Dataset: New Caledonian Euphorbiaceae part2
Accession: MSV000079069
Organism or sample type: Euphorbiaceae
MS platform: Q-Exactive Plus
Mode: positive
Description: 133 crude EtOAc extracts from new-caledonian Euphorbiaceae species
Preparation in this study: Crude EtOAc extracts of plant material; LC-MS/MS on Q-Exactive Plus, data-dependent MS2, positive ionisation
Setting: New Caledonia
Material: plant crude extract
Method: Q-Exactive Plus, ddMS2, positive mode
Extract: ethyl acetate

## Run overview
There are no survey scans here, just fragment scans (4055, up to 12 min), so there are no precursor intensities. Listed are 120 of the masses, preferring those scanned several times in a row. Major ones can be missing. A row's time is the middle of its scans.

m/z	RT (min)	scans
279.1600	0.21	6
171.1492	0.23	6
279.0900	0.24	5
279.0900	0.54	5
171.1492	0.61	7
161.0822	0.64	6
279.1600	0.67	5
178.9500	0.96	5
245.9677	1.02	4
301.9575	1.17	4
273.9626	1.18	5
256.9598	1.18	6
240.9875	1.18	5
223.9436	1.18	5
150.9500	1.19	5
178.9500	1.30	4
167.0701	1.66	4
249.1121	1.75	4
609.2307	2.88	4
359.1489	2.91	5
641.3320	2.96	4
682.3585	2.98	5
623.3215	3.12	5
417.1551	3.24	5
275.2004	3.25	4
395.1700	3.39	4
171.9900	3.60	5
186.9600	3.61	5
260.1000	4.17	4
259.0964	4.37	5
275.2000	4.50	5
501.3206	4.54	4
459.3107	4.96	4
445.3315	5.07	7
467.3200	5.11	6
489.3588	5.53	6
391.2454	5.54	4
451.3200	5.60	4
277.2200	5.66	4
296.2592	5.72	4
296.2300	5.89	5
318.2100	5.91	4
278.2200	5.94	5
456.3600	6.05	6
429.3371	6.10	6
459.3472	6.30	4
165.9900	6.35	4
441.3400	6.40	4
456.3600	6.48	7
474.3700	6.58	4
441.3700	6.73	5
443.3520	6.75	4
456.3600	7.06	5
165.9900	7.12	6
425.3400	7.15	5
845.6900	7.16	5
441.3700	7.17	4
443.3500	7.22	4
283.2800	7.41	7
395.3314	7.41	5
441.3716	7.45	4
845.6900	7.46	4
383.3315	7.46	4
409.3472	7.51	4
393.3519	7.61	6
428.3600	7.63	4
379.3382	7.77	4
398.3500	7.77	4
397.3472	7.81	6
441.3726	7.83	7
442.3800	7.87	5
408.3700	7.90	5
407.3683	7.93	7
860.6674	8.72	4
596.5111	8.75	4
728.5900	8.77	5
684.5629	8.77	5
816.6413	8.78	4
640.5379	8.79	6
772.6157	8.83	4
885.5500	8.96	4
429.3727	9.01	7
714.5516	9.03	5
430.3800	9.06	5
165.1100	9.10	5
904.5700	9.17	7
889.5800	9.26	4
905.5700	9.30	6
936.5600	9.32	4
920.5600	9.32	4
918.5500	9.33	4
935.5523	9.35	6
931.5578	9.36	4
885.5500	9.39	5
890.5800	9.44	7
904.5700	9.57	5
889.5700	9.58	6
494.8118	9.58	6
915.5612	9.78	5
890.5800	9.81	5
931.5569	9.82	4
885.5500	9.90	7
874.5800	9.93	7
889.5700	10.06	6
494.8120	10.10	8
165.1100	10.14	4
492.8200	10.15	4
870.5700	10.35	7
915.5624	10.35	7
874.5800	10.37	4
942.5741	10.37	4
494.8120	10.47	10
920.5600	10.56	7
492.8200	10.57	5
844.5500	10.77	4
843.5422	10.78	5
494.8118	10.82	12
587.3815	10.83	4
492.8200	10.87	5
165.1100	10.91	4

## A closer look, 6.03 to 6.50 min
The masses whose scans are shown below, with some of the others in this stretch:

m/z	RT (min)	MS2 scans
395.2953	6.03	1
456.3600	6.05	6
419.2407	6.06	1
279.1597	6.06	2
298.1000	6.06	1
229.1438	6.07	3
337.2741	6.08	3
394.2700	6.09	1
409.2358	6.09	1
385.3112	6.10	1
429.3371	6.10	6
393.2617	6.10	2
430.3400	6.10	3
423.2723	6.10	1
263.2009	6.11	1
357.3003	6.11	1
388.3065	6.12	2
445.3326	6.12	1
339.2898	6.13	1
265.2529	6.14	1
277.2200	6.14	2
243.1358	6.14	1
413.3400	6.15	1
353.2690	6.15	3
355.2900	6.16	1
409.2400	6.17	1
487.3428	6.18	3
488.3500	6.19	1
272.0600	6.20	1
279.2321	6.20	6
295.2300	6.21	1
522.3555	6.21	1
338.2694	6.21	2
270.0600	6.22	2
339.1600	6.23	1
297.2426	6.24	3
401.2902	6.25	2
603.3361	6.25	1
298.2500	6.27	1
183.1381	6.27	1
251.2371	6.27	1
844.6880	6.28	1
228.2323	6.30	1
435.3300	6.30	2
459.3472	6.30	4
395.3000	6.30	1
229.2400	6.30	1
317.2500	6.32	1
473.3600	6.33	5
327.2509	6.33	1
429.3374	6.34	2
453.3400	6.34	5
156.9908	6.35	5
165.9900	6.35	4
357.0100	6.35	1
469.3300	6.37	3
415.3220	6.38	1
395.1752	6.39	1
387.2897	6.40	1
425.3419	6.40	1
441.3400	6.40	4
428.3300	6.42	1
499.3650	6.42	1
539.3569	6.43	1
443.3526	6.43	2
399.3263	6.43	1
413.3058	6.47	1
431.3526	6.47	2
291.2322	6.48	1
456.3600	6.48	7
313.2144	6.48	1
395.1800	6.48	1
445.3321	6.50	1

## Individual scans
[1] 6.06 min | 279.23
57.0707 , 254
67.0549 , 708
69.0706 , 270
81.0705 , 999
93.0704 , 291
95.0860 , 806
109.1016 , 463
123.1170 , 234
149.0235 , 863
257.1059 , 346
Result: Small ions: 69.0706 C5H9+, 67.0549 C5H7+.

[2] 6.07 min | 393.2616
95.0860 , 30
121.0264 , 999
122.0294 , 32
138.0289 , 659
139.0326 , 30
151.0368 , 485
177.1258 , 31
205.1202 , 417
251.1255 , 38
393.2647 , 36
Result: Unassigned.

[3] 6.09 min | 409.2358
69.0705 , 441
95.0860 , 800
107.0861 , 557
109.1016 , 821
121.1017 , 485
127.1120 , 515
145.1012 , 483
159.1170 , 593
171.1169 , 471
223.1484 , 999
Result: Small ions: 171.1169 C13H15+, 159.1170 C12H15+, 145.1012 C11H13+, 127.1120 C8H15O+, 109.1016 C8H13+, 107.0861 C8H11+, 95.0860 C7H11+, 69.0705 C5H9+.

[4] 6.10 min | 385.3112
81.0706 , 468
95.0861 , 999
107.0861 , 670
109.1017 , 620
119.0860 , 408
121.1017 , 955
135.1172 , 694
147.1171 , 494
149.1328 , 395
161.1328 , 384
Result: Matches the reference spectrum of Obeticholic acid. Formula C26H44O4, ion [M+H-2H2O]+, structure CCC1C(O)C2C3CCC(C(C)CCC(=O)O)C3(C)CCC2C2(C)CCC(O)CC12.
Peak formulas, by exact mass: 81.0706 = C6H9+ | 95.0861 = C7H11+ | 107.0861 = C8H11+ | 109.1017 = C8H13+ | 119.0860 = C9H11+ | 135.1172 = C10H15+ | 147.1171 = C11H15+ | 149.1328 = C11H17+ | 161.1328 = C12H17+

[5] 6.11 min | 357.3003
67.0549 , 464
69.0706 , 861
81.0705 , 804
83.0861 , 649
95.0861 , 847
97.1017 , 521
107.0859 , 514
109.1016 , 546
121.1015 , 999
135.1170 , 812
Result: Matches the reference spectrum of MG 18:1: C21H40O4, ion [M+H]+. (monoacylglycerol).
Peak formulas, by exact mass: 67.0549 = C5H7+ | 69.0706 = C5H9+ | 81.0705 = C6H9+ | 83.0861 = C6H11+ | 95.0861 = C7H11+ | 97.1017 = C7H13+ | 107.0859 = C8H11+ | 109.1016 = C8H13+ | 135.1170 = C10H15+

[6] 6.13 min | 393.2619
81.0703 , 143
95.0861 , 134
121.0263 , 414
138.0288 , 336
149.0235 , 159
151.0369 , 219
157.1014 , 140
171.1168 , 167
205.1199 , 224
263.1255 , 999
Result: Small ions: 171.1168 C13H15+, 157.1014 C12H13+, 95.0861 C7H11+, 81.0703 C6H9+.

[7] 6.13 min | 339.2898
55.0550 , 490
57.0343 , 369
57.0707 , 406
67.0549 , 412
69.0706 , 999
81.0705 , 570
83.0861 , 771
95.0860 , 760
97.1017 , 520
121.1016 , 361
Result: Comes out with scan 5, and the two masses fit one molecule, C21H40O4, as [M+H]+ there and [M+H-H2O]+ here. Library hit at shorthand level: MG 18:1 | C21H40O4 | [M+H-H2O]+. Belongs to monoacylglycerol.
Peak formulas, by exact mass: 55.0550 = C4H7+ | 57.0343 = C3H5O+ | 57.0707 = C4H9+ | 67.0549 = C5H7+ | 69.0706 = C5H9+ | 81.0705 = C6H9+ | 83.0861 = C6H11+ | 95.0860 = C7H11+ | 97.1017 = C7H13+

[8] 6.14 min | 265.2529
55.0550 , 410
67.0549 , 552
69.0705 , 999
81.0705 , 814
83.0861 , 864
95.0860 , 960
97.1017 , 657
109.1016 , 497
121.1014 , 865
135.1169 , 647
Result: [M+H-H2O]+ of FA 18:1, C18H34O2; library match, given at the level the spectrum supports.
Peak formulas, by exact mass: 55.0550 = C4H7+ | 67.0549 = C5H7+ | 69.0705 = C5H9+ | 81.0705 = C6H9+ | 83.0861 = C6H11+ | 95.0860 = C7H11+ | 97.1017 = C7H13+ | 109.1016 = C8H13+ | 135.1169 = C10H15+

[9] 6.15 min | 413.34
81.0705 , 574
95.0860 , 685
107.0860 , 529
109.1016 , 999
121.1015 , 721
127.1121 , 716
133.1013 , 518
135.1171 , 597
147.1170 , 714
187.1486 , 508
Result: Small ions: 147.1170 C11H15+, 135.1171 C10H15+, 127.1121 C8H15O+, 109.1016 C8H13+, 107.0860 C8H11+, 95.0860 C7H11+, 81.0705 C6H9+.

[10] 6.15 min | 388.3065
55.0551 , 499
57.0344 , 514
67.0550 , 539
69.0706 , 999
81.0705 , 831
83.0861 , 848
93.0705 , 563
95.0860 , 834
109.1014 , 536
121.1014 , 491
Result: Small ions: 109.1014 C8H13+, 95.0860 C7H11+, 93.0705 C7H9+, 83.0861 C6H11+, 81.0705 C6H9+, 69.0706 C5H9+, 67.0550 C5H7+.

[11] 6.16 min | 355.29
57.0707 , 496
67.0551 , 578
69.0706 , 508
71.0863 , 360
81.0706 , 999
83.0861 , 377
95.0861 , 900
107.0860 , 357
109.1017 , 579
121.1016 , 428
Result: Small ions: 109.1017 C8H13+, 107.0860 C8H11+, 95.0861 C7H11+, 83.0861 C6H11+, 81.0706 C6H9+, 71.0863 C5H11+, 69.0706 C5H9+.

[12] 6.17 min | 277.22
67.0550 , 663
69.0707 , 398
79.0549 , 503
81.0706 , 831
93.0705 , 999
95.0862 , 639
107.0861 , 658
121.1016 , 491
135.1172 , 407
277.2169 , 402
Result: Small ions: 69.0707 C5H9+, 67.0550 C5H7+.

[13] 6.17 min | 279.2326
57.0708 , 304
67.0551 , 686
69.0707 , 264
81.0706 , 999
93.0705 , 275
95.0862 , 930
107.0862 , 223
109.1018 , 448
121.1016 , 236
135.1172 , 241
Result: Small ions: 135.1172 C10H15+, 109.1018 C8H13+, 107.0862 C8H11+, 95.0862 C7H11+, 93.0705 C7H9+, 81.0706 C6H9+.

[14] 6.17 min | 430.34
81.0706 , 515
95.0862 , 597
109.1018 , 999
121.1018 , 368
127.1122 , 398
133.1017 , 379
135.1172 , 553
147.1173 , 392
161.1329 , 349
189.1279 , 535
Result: C28H45O3+; most likely C28H44O3 as [M+H]+. No structure assigned. What was isolated is the M+1 isotope of that ion.

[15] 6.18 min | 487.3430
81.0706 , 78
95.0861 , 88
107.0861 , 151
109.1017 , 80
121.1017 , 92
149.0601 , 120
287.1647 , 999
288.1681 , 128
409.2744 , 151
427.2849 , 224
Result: Small ions: 109.1017 C8H13+, 107.0861 C8H11+, 95.0861 C7H11+, 81.0706 C6H9+.

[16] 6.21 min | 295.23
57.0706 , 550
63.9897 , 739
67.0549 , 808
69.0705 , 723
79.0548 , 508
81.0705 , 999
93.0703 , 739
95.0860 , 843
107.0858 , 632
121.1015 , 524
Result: Small ions: 95.0860 C7H11+, 93.0703 C7H9+, 81.0705 C6H9+, 79.0548 C6H7+, 69.0705 C5H9+, 67.0549 C5H7+, 57.0706 C4H9+.

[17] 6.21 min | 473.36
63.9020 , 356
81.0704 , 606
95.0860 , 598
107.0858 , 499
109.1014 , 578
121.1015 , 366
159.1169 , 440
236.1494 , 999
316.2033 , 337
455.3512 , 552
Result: Small ions: 159.1169 C12H15+, 109.1014 C8H13+, 107.0858 C8H11+, 95.0860 C7H11+, 81.0704 C6H9+.

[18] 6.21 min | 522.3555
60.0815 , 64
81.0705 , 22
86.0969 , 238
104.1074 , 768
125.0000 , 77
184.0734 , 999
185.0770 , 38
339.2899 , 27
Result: LPC 18:1, C26H52NO7P, [M+H]+; lysophosphatidylcholine by its class-specific fragments.
Peak formulas, by exact mass: 60.0815 = C3H10N+ | 86.0969 = C5H12N+ | 104.1074 = C5H14NO+ | 125.0000 = C2H6O4P+ | 184.0734 = C5H15NO4P+

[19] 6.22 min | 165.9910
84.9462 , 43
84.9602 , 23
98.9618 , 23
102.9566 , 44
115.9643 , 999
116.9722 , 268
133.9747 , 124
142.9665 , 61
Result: Likely inorganic or metal-containing ion.

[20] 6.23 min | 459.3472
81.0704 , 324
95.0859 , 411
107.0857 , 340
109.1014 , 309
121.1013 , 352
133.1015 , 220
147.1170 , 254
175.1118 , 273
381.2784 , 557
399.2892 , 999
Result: Small ions: 147.1170 C11H15+, 109.1014 C8H13+, 107.0857 C8H11+, 95.0859 C7H11+, 81.0704 C6H9+.

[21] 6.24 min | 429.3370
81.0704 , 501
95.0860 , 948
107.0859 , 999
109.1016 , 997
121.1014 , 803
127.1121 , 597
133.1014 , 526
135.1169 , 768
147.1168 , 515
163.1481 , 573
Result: [M+H]+ of C28H44O3. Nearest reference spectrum Ergosterol peroxide, CC(C)C(C)C=CC(C)C1CCC2C1(C)CCC1C23C=CC2(CC(O)CCC12C)OO3; the fit is partial, so an isomer is as likely. Belongs to Lipids and lipid-like molecules / Steroids and steroid derivatives.
Peak formulas, by exact mass: 81.0704 = C6H9+ | 95.0860 = C7H11+ | 107.0859 = C8H11+ | 109.1016 = C8H13+ | 135.1169 = C10H15+ | 147.1168 = C11H15+ | 163.1481 = C12H19+

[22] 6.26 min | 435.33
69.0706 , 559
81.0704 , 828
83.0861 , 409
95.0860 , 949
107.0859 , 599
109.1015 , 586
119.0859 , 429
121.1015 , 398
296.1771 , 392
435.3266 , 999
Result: Small ions: 119.0859 C9H11+, 109.1015 C8H13+, 107.0859 C8H11+, 95.0860 C7H11+, 83.0861 C6H11+, 81.0704 C6H9+, 69.0706 C5H9+.

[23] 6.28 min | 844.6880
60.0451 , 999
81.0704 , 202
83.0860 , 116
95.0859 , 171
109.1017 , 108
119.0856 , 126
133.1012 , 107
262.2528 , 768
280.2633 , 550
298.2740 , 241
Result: Small ions: 119.0856 C9H11+, 109.1017 C8H13+, 95.0859 C7H11+, 83.0860 C6H11+, 81.0704 C6H9+, 60.0451 C2H6NO+.

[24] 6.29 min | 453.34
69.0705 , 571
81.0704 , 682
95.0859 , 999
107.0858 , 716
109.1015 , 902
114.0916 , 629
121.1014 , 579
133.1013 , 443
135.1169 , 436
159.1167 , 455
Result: Small ions: 159.1167 C12H15+, 135.1169 C10H15+, 114.0916 C6H12NO+, 109.1015 C8H13+, 107.0858 C8H11+, 95.0859 C7H11+, 81.0704 C6H9+, 69.0705 C5H9+.

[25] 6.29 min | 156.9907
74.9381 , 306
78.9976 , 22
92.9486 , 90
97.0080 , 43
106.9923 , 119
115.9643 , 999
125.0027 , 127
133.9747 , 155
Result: Likely inorganic or metal-containing ion. This scan alone may not settle the call.

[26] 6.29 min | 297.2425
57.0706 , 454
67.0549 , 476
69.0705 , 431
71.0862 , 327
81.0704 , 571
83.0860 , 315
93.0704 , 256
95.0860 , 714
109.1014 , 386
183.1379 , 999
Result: Ion C18H33O3+; neutral C18H32O3, RDBE 3; structure open.
Peak formulas, by exact mass: 57.0706 = C4H9+ | 67.0549 = C5H7+ | 69.0705 = C5H9+ | 71.0862 = C5H11+ | 81.0704 = C6H9+ | 83.0860 = C6H11+ | 93.0704 = C7H9+ | 95.0860 = C7H11+ | 109.1014 = C8H13+ | 183.1379 = C11H19O2+

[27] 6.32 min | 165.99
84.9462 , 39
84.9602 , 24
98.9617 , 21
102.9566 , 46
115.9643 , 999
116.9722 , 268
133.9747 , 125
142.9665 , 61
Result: Likely inorganic or metal-containing ion.

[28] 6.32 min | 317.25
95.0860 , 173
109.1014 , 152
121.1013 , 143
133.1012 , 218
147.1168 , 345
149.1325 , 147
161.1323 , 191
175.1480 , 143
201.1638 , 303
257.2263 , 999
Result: Small ions: 109.1014 C8H13+, 95.0860 C7H11+.

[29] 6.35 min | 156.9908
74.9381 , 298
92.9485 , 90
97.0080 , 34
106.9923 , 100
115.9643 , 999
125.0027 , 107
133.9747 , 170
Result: Likely inorganic or metal-containing ion. This scan alone may not settle the call.

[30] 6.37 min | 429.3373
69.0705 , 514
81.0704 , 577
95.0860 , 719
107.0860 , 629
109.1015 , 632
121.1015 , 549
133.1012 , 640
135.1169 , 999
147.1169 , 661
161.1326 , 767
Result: Tentative: Ergosterol peroxide (C28H44O3, [M+H]+), C12CCC(C(C)C=CC(C)C(C)C)C1(C)CCC1C23C=CC2(CC(O)CCC12C)OO3, or a close isomer. Class: Lipids and lipid-like molecules / Steroids and steroid derivatives.
Peak formulas, by exact mass: 69.0705 = C5H9+ | 81.0704 = C6H9+ | 95.0860 = C7H11+ | 107.0860 = C8H11+ | 109.1015 = C8H13+ | 135.1169 = C10H15+ | 147.1169 = C11H15+ | 161.1326 = C12H17+

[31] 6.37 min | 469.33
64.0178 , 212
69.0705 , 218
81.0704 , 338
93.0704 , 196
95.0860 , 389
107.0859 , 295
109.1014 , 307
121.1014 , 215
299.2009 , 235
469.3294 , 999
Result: C30H44O4, [M+H]+: C(=O)(O)C1(C)CCC2(C)CCC3(C)C(=C2C1)CC(=O)C1C2(C)CCC(=O)C(C)(C)C2CCC13C or an isomer (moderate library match).
Peak formulas, by exact mass: 69.0705 = C5H9+ | 81.0704 = C6H9+ | 93.0704 = C7H9+ | 95.0860 = C7H11+ | 107.0859 = C8H11+ | 109.1014 = C8H13+ | 469.3294 = precursor

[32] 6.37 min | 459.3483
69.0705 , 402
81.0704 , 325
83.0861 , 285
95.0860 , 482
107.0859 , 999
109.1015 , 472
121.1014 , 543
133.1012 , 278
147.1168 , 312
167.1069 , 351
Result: Small ions: 147.1168 C11H15+, 109.1015 C8H13+, 107.0859 C8H11+, 95.0860 C7H11+, 83.0861 C6H11+, 81.0704 C6H9+, 69.0705 C5H9+.

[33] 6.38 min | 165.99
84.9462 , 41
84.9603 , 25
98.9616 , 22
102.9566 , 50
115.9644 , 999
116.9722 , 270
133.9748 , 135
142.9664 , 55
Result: Likely inorganic or metal-containing ion.

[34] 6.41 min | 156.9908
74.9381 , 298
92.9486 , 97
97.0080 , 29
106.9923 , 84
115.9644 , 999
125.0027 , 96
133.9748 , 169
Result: Likely inorganic or metal-containing ion.

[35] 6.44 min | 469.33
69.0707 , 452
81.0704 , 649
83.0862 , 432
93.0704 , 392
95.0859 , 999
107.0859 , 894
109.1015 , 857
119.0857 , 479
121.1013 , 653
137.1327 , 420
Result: C30H44O4, [M+H]+: CC1(C(=O)O)CCC2(C)CCC3(C)C(=C2C1)CC(=O)C1C2(C)CCC(=O)C(C)(C)C2CCC13C or an isomer (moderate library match).
Peak formulas, by exact mass: 69.0707 = C5H9+ | 81.0704 = C6H9+ | 93.0704 = C7H9+ | 95.0859 = C7H11+ | 107.0859 = C8H11+ | 109.1015 = C8H13+ | 119.0857 = C9H11+

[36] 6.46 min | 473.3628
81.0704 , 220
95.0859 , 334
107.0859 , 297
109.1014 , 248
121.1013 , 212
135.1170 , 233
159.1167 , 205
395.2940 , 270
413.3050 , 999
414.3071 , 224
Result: The ion is best explained as C30H49O4+.
Peak formulas, by exact mass: 81.0704 = C6H9+ | 95.0859 = C7H11+ | 107.0859 = C8H11+ | 109.1014 = C8H13+ | 135.1170 = C10H15+ | 159.1167 = C12H15+ | 395.2940 = C27H39O2+ | 413.3050 = C27H41O3+ loss of C3H8O

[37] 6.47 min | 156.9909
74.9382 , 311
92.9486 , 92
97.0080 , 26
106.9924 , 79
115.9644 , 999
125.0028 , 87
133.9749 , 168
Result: Likely inorganic or metal-containing ion.

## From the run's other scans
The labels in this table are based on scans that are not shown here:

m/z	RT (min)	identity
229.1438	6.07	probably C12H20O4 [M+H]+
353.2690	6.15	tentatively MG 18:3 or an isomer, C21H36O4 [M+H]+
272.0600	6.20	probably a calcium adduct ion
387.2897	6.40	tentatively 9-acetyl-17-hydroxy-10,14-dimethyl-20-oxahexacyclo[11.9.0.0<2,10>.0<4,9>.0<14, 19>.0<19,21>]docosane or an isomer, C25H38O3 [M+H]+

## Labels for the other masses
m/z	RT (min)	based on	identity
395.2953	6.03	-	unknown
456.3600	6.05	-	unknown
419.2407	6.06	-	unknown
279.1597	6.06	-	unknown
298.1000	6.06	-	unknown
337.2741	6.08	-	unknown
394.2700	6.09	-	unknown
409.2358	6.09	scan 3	unknown
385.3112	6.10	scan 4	putatively Obeticholic acid, C26H44O4 [M+H-2H2O]+
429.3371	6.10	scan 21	tentatively Ergosterol peroxide or an isomer, C28H44O3 [M+H]+
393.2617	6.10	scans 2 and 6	unknown
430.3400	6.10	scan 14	perhaps an isotope peak of C28H45O3+
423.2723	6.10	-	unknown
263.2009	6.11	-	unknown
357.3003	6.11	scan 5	putatively MG 18:1, C21H40O4 [M+H]+
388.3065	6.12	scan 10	unknown
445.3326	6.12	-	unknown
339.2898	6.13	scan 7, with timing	probably [M+H-H2O]+ of the molecule that gives 357.3003 (putatively MG 18:1)
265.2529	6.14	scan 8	putatively FA 18:1, C18H34O2 [M+H-H2O]+
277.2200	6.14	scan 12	unknown
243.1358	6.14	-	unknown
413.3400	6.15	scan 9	unknown
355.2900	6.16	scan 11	unknown
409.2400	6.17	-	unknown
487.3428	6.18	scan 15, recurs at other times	unknown (perhaps background, or a peak's tail)
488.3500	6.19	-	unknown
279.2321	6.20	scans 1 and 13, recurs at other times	unknown (perhaps background, or a peak's tail)
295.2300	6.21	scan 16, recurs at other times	unknown (perhaps background, or a peak's tail)
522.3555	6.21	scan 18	LPC 18:1, C26H52NO7P [M+H]+
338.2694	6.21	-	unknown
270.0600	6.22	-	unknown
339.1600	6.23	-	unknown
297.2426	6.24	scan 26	C18H33O3+
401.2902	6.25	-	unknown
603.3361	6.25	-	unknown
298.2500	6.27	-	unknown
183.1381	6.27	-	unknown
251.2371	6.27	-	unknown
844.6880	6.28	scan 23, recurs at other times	unknown (perhaps background, or a peak's tail)
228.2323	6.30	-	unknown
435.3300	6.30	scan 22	unknown
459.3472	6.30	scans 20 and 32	unknown
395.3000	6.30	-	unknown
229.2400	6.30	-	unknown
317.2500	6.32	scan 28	unknown
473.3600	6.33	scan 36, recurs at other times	C30H49O4+ (perhaps background, or a peak's tail)
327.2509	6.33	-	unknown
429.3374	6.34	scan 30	tentatively Ergosterol peroxide or an isomer, C28H44O3 [M+H]+
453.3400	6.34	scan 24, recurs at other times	unknown (perhaps background, or a peak's tail)
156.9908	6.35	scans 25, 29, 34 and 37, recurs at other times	probably an inorganic or metal-containing ion (perhaps background, or a peak's tail)
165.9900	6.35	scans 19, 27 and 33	probably an inorganic or metal-containing ion
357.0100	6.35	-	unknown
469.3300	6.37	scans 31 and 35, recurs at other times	tentatively CC1(C(=O)O)CCC2(C)CCC3(C)C(=C2C1)CC(=O)C1C2(C)CCC(=O)C(C)(C)C2CCC13C or an isomer, C30H44O4 [M+H]+ (perhaps background, or a peak's tail)
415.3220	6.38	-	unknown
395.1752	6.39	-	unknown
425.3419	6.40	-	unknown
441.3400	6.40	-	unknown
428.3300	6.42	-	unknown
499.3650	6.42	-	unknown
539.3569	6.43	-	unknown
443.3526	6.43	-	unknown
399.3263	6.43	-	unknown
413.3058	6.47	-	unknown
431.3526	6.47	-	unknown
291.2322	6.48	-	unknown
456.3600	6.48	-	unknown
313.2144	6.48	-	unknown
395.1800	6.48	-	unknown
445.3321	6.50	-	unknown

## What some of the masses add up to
- At 6.11 min, 2 masses probably come from one molecule, putatively MG 18:1 (C21H40O4): 357.3003 [M+H]+ and 339.2898 [M+H-H2O]+.